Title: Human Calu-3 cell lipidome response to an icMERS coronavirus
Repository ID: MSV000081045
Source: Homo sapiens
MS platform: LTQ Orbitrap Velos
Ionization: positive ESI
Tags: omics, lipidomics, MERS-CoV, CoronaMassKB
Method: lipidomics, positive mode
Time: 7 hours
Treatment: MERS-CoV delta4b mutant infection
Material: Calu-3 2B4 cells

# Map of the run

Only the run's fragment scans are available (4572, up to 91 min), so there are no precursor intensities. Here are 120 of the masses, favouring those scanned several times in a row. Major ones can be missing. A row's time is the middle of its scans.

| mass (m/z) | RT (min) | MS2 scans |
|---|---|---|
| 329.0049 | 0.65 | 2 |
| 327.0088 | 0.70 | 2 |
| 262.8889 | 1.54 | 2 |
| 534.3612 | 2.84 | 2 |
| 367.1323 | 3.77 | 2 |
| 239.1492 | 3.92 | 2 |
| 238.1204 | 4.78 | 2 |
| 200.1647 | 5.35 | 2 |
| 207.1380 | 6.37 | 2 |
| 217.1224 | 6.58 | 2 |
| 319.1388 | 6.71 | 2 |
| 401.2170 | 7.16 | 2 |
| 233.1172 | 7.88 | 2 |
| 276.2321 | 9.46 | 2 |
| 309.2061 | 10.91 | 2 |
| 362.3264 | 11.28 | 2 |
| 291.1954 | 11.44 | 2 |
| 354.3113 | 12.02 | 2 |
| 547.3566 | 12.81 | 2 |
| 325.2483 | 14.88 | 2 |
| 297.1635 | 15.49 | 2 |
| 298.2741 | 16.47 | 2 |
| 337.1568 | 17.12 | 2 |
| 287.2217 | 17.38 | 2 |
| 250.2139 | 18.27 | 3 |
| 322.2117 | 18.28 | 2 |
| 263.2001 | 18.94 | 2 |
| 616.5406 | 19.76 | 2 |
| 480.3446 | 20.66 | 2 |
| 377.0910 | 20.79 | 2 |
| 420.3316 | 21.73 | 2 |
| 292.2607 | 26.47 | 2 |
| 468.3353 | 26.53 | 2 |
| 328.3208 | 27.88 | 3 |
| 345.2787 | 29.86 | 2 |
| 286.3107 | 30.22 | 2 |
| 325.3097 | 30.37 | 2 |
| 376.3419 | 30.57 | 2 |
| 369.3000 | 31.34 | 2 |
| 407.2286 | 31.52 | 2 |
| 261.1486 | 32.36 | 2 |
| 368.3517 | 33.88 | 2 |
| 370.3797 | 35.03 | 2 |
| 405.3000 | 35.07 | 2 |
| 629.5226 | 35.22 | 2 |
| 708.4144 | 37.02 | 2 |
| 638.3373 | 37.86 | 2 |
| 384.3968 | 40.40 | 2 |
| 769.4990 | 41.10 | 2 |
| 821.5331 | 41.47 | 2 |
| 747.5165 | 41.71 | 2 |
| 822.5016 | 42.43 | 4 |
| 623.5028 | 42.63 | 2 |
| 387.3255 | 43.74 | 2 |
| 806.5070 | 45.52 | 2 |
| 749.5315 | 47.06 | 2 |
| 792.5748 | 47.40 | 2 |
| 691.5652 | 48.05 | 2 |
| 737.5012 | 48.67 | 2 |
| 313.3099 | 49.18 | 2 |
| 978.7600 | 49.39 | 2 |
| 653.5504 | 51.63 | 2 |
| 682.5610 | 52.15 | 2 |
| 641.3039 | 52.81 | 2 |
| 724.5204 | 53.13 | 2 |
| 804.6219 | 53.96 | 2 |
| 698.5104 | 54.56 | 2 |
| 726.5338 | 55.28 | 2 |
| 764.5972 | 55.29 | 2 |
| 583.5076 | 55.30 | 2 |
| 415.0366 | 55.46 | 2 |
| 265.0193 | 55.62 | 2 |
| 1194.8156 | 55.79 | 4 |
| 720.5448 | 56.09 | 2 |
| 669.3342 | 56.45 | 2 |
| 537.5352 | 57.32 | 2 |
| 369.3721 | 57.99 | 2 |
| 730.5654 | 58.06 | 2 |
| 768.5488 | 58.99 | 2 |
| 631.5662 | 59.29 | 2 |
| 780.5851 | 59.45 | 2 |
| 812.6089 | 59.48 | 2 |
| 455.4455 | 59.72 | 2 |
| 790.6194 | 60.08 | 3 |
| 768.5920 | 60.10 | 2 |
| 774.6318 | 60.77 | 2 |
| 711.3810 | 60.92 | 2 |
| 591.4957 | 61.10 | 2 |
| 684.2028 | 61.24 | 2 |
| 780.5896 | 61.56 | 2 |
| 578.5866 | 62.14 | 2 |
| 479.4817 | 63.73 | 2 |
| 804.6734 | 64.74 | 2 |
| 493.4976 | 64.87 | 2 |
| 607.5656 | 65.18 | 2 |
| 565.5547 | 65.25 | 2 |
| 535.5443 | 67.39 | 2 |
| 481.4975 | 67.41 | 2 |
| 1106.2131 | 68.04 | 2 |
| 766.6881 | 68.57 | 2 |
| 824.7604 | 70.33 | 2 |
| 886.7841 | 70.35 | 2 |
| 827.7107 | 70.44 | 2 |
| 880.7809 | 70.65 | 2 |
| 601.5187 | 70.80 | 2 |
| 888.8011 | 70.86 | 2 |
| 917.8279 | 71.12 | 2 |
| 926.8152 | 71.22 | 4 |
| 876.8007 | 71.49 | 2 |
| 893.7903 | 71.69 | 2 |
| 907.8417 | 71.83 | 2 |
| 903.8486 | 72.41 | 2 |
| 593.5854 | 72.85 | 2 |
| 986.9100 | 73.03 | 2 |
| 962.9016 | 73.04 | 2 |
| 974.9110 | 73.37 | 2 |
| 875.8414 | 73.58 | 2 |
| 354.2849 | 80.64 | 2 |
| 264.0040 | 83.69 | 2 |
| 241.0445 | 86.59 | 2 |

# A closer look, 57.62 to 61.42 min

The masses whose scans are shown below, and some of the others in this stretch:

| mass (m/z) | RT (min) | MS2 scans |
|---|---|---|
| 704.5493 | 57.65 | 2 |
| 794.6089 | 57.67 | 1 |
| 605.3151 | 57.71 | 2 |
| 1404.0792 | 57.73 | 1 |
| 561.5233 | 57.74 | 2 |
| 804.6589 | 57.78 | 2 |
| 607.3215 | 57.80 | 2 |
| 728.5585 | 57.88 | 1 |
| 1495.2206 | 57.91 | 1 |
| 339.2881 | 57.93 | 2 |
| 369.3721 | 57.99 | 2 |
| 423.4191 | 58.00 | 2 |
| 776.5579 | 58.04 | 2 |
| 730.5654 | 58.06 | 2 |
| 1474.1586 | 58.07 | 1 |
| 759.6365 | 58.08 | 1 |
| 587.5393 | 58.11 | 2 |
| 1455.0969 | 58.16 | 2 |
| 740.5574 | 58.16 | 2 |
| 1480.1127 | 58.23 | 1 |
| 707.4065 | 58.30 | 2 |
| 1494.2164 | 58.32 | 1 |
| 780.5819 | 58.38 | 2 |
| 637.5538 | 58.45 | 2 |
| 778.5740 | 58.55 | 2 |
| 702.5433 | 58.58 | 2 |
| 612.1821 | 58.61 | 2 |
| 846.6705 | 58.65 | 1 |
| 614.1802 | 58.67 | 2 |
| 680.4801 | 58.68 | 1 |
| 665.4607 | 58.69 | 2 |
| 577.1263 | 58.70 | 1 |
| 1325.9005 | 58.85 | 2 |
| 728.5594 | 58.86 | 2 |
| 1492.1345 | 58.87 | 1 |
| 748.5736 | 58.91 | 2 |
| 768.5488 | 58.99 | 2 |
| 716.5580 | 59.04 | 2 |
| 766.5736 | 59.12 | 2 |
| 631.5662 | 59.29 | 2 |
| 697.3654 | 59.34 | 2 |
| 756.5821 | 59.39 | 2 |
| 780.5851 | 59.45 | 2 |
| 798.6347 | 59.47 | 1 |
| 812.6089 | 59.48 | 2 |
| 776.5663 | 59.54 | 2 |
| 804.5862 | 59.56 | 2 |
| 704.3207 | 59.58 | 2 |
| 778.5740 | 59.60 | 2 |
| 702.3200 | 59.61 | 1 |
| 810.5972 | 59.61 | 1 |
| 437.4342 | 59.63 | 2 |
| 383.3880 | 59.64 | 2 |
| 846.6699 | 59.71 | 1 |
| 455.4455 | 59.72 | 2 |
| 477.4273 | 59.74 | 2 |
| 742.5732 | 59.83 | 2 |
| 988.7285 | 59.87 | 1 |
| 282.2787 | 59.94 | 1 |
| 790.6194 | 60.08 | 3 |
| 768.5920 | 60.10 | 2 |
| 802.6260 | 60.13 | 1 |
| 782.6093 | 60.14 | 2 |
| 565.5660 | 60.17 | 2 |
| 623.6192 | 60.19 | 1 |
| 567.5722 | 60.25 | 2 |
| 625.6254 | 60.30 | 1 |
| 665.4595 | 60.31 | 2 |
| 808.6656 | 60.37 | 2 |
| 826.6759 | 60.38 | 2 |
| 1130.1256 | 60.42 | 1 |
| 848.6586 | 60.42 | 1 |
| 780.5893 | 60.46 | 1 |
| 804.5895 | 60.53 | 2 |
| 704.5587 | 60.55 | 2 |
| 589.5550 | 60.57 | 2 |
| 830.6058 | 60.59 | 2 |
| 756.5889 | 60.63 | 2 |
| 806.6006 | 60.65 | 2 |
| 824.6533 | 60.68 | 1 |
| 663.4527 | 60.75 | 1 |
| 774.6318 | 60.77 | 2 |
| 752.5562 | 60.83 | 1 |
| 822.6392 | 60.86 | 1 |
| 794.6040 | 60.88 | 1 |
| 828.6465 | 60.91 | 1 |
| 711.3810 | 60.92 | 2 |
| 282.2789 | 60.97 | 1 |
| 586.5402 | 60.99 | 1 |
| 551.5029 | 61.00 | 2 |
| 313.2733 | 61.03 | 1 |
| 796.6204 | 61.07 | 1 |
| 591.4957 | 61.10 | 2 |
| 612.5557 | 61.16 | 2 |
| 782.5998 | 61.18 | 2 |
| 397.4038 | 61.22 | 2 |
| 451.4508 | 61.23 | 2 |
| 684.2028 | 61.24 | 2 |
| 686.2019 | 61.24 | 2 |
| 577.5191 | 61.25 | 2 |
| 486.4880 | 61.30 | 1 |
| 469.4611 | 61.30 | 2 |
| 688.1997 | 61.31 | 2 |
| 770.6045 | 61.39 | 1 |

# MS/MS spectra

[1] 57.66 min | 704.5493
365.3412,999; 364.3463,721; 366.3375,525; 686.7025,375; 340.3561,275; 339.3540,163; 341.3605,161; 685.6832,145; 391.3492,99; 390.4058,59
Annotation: Best ion formula, uncertain: C39H77NO7P+. The selected precursor is its M+2 isotope peak.

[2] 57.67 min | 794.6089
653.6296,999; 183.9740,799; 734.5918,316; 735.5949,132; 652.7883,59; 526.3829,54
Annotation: Best ion formula, uncertain: C46H85NO7P+. A better scan would help confirm this.

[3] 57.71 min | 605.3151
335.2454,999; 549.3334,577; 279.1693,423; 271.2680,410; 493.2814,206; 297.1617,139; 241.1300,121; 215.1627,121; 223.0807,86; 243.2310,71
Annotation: The ion is C33H51O6P2+. A better scan would help confirm this.

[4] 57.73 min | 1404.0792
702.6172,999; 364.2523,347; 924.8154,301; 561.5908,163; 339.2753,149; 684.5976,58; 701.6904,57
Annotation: The ion is C78H153N2O14P2+. This ion alone may not settle the call. Much of the strong signal is not assigned to this ion.

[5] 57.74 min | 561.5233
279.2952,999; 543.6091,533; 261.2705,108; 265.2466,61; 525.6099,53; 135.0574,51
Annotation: Best ion formula, uncertain: C37H69O3+. A better scan would help confirm this. Much of the strong signal is not assigned to this ion.

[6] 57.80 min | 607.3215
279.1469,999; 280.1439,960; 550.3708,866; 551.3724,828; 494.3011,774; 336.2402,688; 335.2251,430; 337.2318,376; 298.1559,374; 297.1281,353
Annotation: Best ion formula, uncertain: C33H51O6P2+. The selected precursor is its M+2 isotope peak.

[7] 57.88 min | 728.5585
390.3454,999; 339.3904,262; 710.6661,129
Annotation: Best ion formula, uncertain: C41H79NO7P+. A better scan would help confirm this.

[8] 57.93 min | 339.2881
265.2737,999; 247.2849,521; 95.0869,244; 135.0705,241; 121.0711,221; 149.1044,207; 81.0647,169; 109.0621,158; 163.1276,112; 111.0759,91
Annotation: The ion is C21H39O3+. A better scan would help confirm this.

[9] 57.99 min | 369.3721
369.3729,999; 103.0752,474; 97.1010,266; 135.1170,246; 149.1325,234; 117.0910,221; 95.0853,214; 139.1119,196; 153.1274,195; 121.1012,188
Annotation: Best ion formula, uncertain: C24H49O2+. (p = 0.89). Likely class: Fatty Acyls.
Assigned peaks: 369.3729: C24H49O2+ (precursor) | 153.1274: C10H17O+ | 149.1325: C11H17+ | 139.1119: C9H15O+ | 135.1170: C10H15+ | 121.1012: C9H13+ | 117.0910: C6H13O2+ | 103.0752: C5H11O2+ | 97.1010: C7H13+ | 95.0853: C7H11+

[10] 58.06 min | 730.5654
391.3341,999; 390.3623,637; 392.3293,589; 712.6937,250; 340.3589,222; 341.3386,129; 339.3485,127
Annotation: A weak lead: PE O-36:3, C41H78NO7P, [M+H]+. The selected precursor is its M+2 isotope peak. (p = 0.55)

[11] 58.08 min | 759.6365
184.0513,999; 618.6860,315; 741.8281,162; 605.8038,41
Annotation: Likely the lipid PE-Cer 41:1;O2 (C43H87N2O6P, [M+H]+). (p = 0.72)

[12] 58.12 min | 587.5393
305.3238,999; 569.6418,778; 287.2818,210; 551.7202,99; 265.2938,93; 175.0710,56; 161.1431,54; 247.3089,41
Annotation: Best ion formula, uncertain: C39H71O3+. A better scan would help confirm this. Much of the strong signal is not assigned to this ion.

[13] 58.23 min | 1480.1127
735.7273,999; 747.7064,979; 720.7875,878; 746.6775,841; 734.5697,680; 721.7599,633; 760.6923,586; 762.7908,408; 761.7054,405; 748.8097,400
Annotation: Best ion formula, uncertain: C84H157N2O14P2+. This ion alone may not settle the call. Much of the strong signal is not assigned to this ion.

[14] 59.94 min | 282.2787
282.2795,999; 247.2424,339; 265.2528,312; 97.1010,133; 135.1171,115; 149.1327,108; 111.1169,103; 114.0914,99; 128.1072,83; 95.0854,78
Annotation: A weak lead: FA 18:1 amide, C18H35NO, [M+H]+. (p = 0.61).
Assigned peaks: 282.2795: C18H36NO+ (precursor) | 265.2528: C18H33O+ (NH3 lost) | 247.2424: C18H31+ (H2O + NH3 lost) | 149.1327: C11H17+ | 135.1171: C10H15+ | 128.1072: C7H14NO+ (C11H22 lost) | 114.0914: C6H12NO+ (C12H24 lost) | 111.1169: C8H15+ (C10H21NO lost) | 97.1010: C7H13+ (C11H23NO lost) | 95.0854: C7H11+ (C11H25NO lost)

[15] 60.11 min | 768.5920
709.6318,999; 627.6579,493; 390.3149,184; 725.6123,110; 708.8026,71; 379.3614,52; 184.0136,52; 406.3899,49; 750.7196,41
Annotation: Best ion formula, uncertain: C44H83NO7P+. A better scan would help confirm this. Much of the strong signal is not assigned to this ion.

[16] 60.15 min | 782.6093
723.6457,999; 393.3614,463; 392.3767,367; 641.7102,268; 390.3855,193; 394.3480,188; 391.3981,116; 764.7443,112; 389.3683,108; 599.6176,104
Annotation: Best ion formula, uncertain: C45H85NO7P+. A better scan would help confirm this. Much of the strong signal is not assigned to this ion.

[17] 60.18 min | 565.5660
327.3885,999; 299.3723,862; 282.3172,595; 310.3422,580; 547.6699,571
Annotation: The ion is C36H73N2O2+. A better scan would help confirm this. Much of the strong signal is not assigned to this ion.

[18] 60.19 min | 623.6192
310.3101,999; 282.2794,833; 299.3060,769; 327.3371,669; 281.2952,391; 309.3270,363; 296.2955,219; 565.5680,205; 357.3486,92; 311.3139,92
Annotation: Best ion formula, uncertain: C38H79N4O2+. A better scan would help confirm this. (p = 0.72).
Chance of each structure for C38H78N4O2 [M+H]+: CCCCCCCCCCCCCCCC(=O)NCCNCCNCCNC(=O)CCCCCCCCCCCCCCC (27%) | something else (73%)
Assigned peaks: 565.5680: C36H73N2O2+ (C2H6N2 lost) | 357.3486: C21H45N2O2+ | 327.3371: C20H43N2O+ | 310.3101: C20H40NO+ | 309.3270: C20H41N2+ | 299.3060: C18H39N2O+ | 296.2955: C19H38NO+ | 282.2794: C18H36NO+ | 281.2952: C18H37N2+

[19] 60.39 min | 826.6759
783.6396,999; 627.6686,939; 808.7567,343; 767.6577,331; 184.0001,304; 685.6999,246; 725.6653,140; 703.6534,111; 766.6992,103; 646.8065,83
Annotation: Best ion formula, uncertain: C48H92NO9+. A better scan would help confirm this.

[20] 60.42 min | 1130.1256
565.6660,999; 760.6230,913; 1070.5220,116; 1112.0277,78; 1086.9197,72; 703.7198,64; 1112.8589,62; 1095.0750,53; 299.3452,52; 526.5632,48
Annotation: Best ion formula, uncertain: C72H145N4O4+. This ion alone may not settle the call. Much of the strong signal is not assigned to this ion.

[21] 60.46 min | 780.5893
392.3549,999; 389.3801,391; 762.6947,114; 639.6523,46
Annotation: Best ion formula, uncertain: C45H83NO7P+. A better scan would help confirm this.

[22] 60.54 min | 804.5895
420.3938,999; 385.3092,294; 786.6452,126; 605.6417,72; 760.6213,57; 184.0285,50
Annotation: The ion is C47H83NO7P+. A better scan would help confirm this.

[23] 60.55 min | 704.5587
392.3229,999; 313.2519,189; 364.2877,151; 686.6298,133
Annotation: The ion is C39H79NO7P+. A better scan would help confirm this.

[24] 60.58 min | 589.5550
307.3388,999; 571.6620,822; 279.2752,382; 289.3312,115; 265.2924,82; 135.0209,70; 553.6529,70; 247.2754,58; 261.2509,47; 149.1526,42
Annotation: The ion is C39H73O3+. A better scan would help confirm this.

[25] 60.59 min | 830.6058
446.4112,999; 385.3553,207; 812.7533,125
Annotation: The ion is C49H85NO7P+. A better scan would help confirm this. (p = 0.97)

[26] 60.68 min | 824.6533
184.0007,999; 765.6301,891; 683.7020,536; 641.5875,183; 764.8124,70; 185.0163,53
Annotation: Best ion formula, uncertain: C48H91NO7P+. A better scan would help confirm this.

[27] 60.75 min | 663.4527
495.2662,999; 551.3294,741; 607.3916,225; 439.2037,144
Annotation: [M+H]+ of C42H63O4P; probably Tris(2,4-di-tert-butylphenyl)phosphate, CC(C)(C)c1ccc(OP(=O)(Oc2ccc(C(C)(C)C)cc2C(C)(C)C)Oc2ccc(C(C)(C)C)cc2C(C)(C)C)c(C(C)(C)C)c1 or a near isomer. (p = 0.75). Likely class: Organic phosphoric acids and derivatives.
Chance of each structure for C42H63O4P [M+H]+: Tris(2,4-di-tert-butylphenyl)phosphate, CC(C)(C)c1ccc(OP(=O)(Oc2ccc(C(C)(C)C)cc2C(C)(C)C)Oc2ccc(C(C)(C)C)cc2C(C)(C)C)c(C(C)(C)C)c1 (40%) | tris(3,5-ditert-butylphenyl) phosphate, CC(C)(C)c1cc(OP(=O)(Oc2cc(C(C)(C)C)cc(C(C)(C)C)c2)Oc2cc(C(C)(C)C)cc(C(C)(C)C)c2)cc(C(C)(C)C)c1 (4%) | something else (56%)
Assigned peaks: 607.3916: C38H56O4P+ (C4H8 lost) | 551.3294: C34H48O4P+ (C8H16 lost) | 495.2662: C30H40O4P+ (C12H24 lost) | 439.2037: C26H32O4P+

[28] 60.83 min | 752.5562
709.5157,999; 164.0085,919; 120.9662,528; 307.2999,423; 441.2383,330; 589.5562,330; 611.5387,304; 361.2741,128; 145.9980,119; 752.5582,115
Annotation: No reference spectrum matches. No formula scored well. Neutral losses: C2H8NO4P to 611.5387.

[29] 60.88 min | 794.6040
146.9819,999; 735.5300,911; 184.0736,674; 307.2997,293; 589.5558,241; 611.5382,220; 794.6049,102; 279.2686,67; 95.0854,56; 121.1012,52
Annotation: A weak lead: PC O-36:2, C44H86NO7P, [M+Na]+. (p = 0.66).
Assigned peaks: 794.6049: C44H86NNaO7P+ (precursor) | 735.5300: C41H77NaO7P+ (C3H9N lost) | 307.2997: C21H39O+ | 279.2686: C19H35O+ | 146.9819: C2H5NaO4P+ | 121.1012: C9H13+ | 95.0854: C7H11+

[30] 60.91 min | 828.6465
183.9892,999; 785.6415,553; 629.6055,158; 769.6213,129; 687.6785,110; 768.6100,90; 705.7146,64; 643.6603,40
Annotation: Best ion formula, uncertain: C47H91NO8P+. A better scan would help confirm this.

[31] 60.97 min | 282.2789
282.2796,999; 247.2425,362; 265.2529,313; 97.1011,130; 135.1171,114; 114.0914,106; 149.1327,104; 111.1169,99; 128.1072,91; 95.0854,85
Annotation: A weak lead: FA 18:1 amide, C18H35NO, [M+H]+. (p = 0.61).
Assigned peaks: 282.2796: C18H36NO+ (precursor) | 265.2529: C18H33O+ (NH3 lost) | 247.2425: C18H31+ (H2O + NH3 lost) | 149.1327: C11H17+ | 135.1171: C10H15+ | 128.1072: C7H14NO+ (C11H22 lost) | 114.0914: C6H12NO+ (C12H24 lost) | 111.1169: C8H15+ (C10H21NO lost) | 97.1011: C7H13+ (C11H23NO lost) | 95.0854: C7H11+ (C11H25NO lost)

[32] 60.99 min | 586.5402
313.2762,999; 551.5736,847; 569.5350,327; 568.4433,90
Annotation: The ion is C35H72NO5+.

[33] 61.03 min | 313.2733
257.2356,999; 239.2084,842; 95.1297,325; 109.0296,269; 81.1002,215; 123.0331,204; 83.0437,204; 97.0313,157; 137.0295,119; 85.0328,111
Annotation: Best ion formula, uncertain: C19H37O3+. A better scan would help confirm this. Much of the strong signal is not assigned to this ion.

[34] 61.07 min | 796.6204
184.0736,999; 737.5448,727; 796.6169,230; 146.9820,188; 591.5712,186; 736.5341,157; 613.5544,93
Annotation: Best ion formula, uncertain: C44H88NNaO7P+. (p = 0.80). Likely class: Glycerophospholipids.
Assigned peaks: 796.6169: C44H88NNaO7P+ (precursor) | 737.5448: C41H79NaO7P+ (C3H9N lost) | 146.9820: C2H5NaO4P+

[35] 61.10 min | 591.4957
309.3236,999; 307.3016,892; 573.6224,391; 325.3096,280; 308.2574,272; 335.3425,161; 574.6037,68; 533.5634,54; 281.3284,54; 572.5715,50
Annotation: The ion is C35H68NaO5+. A better scan would help confirm this.

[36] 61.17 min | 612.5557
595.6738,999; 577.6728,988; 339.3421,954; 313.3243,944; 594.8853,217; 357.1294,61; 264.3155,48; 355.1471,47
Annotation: Best ion formula, uncertain: C37H74NO5+. A better scan would help confirm this. Much of the strong signal is not assigned to this ion.

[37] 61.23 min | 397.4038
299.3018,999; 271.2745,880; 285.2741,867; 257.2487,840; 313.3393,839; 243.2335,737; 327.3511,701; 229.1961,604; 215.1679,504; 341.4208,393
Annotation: Best ion formula, uncertain: C26H53O2+. Much of the strong signal is not assigned to this ion.

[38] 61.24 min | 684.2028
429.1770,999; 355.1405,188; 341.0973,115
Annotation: Reads as siloxane background ion. A better scan would help confirm this. (p = 0.93)

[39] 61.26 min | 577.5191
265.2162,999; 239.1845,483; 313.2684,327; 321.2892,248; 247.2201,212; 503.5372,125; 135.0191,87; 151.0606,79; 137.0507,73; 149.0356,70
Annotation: Best ion formula, uncertain: C37H69O4+.

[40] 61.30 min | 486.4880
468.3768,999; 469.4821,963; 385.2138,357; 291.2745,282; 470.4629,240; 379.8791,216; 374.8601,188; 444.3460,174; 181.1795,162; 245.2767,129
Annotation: Best ion formula, uncertain: C30H64NO3+.

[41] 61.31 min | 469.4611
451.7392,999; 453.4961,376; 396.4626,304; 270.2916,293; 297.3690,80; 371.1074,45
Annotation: Best ion formula, uncertain: C30H61O3+. A better scan would help confirm this. Much of the strong signal is not assigned to this ion.

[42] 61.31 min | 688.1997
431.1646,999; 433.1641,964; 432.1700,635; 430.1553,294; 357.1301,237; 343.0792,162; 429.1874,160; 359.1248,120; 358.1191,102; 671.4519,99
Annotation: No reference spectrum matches. Ranked ion formulas (unconfirmed): C34H35NNaO13+ 0.11.

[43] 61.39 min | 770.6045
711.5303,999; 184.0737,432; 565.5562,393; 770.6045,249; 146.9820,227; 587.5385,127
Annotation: Best ion formula, uncertain: C42H86NNaO7P+. (p = 0.81). Likely class: Glycerophospholipids.
Assigned peaks: 770.6045: C42H86NNaO7P+ (precursor) | 711.5303: C39H77NaO7P+ (C3H9N lost) | 565.5562: C37H73O3+ | 146.9820: C2H5NaO4P+

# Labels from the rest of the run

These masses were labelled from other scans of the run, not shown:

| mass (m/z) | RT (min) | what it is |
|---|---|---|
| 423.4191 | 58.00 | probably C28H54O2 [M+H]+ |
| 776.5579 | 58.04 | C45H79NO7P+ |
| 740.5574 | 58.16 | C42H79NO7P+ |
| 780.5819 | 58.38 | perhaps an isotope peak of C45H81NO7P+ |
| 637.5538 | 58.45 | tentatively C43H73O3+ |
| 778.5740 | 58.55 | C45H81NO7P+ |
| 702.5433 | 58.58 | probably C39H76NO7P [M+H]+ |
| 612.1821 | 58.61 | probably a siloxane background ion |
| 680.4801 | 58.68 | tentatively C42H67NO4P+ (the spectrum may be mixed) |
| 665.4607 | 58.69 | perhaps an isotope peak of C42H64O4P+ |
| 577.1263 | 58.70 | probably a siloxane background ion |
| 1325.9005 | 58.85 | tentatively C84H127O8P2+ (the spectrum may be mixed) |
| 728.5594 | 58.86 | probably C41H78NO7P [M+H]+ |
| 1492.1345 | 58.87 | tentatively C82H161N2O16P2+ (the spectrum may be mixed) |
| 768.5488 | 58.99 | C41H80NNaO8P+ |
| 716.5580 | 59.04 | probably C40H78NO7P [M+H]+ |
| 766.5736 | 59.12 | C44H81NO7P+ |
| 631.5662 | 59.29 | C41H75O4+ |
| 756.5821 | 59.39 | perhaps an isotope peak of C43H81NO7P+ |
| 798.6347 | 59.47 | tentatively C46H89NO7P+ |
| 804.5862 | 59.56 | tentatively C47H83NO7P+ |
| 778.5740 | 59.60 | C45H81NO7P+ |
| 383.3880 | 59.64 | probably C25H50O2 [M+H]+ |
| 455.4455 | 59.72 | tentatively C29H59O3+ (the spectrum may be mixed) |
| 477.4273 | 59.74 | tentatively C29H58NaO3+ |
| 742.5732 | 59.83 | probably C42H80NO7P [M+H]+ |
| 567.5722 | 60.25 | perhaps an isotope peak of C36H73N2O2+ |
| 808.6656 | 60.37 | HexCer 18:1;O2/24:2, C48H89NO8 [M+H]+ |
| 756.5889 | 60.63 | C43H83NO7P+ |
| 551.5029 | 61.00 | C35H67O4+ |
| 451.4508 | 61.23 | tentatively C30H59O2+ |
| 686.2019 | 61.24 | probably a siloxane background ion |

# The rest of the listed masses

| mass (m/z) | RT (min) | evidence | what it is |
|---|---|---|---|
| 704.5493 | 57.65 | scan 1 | perhaps an isotope peak of C39H77NO7P+ |
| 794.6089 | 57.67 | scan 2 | tentatively C46H85NO7P+ |
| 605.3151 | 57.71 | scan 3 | probably C33H51O6P2+ |
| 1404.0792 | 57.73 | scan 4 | probably C78H153N2O14P2+ (the spectrum may be mixed) |
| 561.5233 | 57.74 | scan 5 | tentatively C37H69O3+ (the spectrum may be mixed) |
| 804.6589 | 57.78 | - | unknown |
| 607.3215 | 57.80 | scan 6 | perhaps an isotope peak of C33H51O6P2+ |
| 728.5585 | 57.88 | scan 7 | tentatively C41H79NO7P+ |
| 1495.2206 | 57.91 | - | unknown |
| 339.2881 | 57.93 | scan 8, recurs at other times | probably C21H39O3+ (perhaps background, or a peak's tail) |
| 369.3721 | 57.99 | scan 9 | tentatively C24H49O2+ |
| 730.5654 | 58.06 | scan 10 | perhaps an isotope peak of C41H79NO7P+ |
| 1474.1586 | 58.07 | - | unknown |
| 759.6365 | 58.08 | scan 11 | likely PE-Cer 41:1;O2, C43H87N2O6P [M+H]+ |
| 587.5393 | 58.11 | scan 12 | tentatively C39H71O3+ (the spectrum may be mixed) |
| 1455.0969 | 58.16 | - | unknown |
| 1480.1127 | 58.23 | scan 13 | tentatively C84H157N2O14P2+ (the spectrum may be mixed) |
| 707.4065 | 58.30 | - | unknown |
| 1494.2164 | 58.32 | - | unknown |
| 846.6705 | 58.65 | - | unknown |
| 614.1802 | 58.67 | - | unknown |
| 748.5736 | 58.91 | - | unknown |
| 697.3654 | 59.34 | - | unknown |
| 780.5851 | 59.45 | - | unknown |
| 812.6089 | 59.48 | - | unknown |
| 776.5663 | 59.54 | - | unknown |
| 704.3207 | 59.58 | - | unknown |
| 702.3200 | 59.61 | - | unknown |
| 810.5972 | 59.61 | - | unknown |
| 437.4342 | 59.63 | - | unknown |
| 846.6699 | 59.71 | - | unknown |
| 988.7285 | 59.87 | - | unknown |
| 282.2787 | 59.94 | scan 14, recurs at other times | tentatively FA 18:1 amide, C18H35NO [M+H]+, usually a lab contaminant (perhaps background, or a peak's tail) |
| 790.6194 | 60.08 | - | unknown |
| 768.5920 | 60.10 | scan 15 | tentatively C44H83NO7P+ (the spectrum may be mixed) |
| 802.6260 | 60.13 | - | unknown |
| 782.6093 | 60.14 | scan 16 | tentatively C45H85NO7P+ (the spectrum may be mixed) |
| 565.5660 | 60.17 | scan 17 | probably C36H73N2O2+ (the spectrum may be mixed) |
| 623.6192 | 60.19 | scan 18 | tentatively C38H79N4O2+ |
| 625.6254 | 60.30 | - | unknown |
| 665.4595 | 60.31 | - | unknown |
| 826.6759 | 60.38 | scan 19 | tentatively C48H92NO9+ |
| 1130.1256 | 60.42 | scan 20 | tentatively C72H145N4O4+ (the spectrum may be mixed) |
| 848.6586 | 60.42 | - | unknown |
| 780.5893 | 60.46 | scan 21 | tentatively C45H83NO7P+ |
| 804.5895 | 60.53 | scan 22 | probably C47H83NO7P+ |
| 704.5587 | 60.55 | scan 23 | probably C39H79NO7P+ |
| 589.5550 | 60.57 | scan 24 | probably C39H73O3+ |
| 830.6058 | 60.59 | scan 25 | probably C49H85NO7P+ |
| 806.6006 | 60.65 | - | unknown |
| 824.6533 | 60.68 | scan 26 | tentatively C48H91NO7P+ |
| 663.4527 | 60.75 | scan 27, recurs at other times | likely Tris(2,4-di-tert-butylphenyl)phosphate or an isomer, C42H63O4P [M+H]+, usually a lab contaminant (perhaps background, or a peak's tail) |
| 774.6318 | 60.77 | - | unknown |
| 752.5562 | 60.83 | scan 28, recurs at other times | unknown (perhaps background, or a peak's tail) |
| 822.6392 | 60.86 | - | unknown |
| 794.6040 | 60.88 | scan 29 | tentatively PC O-36:2, C44H86NO7P [M+Na]+ |
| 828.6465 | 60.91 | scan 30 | tentatively C47H91NO8P+ |
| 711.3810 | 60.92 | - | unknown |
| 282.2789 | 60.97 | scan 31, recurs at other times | tentatively FA 18:1 amide, C18H35NO [M+H]+, usually a lab contaminant (perhaps background, or a peak's tail) |
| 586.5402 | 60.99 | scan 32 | probably C35H72NO5+ |
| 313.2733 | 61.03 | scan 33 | tentatively C19H37O3+ (the spectrum may be mixed) |
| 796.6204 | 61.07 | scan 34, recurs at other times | tentatively C44H88NNaO7P+ (perhaps background, or a peak's tail) |
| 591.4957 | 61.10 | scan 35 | probably C35H68NaO5+ |
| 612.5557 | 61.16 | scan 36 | tentatively C37H74NO5+ (the spectrum may be mixed) |
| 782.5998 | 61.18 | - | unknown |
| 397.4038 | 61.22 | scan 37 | tentatively C26H53O2+ (the spectrum may be mixed) |
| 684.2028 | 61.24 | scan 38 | probably a siloxane background ion |
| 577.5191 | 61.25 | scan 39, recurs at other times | tentatively C37H69O4+ (perhaps background, or a peak's tail) |
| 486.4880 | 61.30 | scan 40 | tentatively C30H64NO3+ |
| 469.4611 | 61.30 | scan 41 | tentatively C30H61O3+ (the spectrum may be mixed) |
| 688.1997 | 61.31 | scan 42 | unknown |
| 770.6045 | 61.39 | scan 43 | tentatively C42H86NNaO7P+ |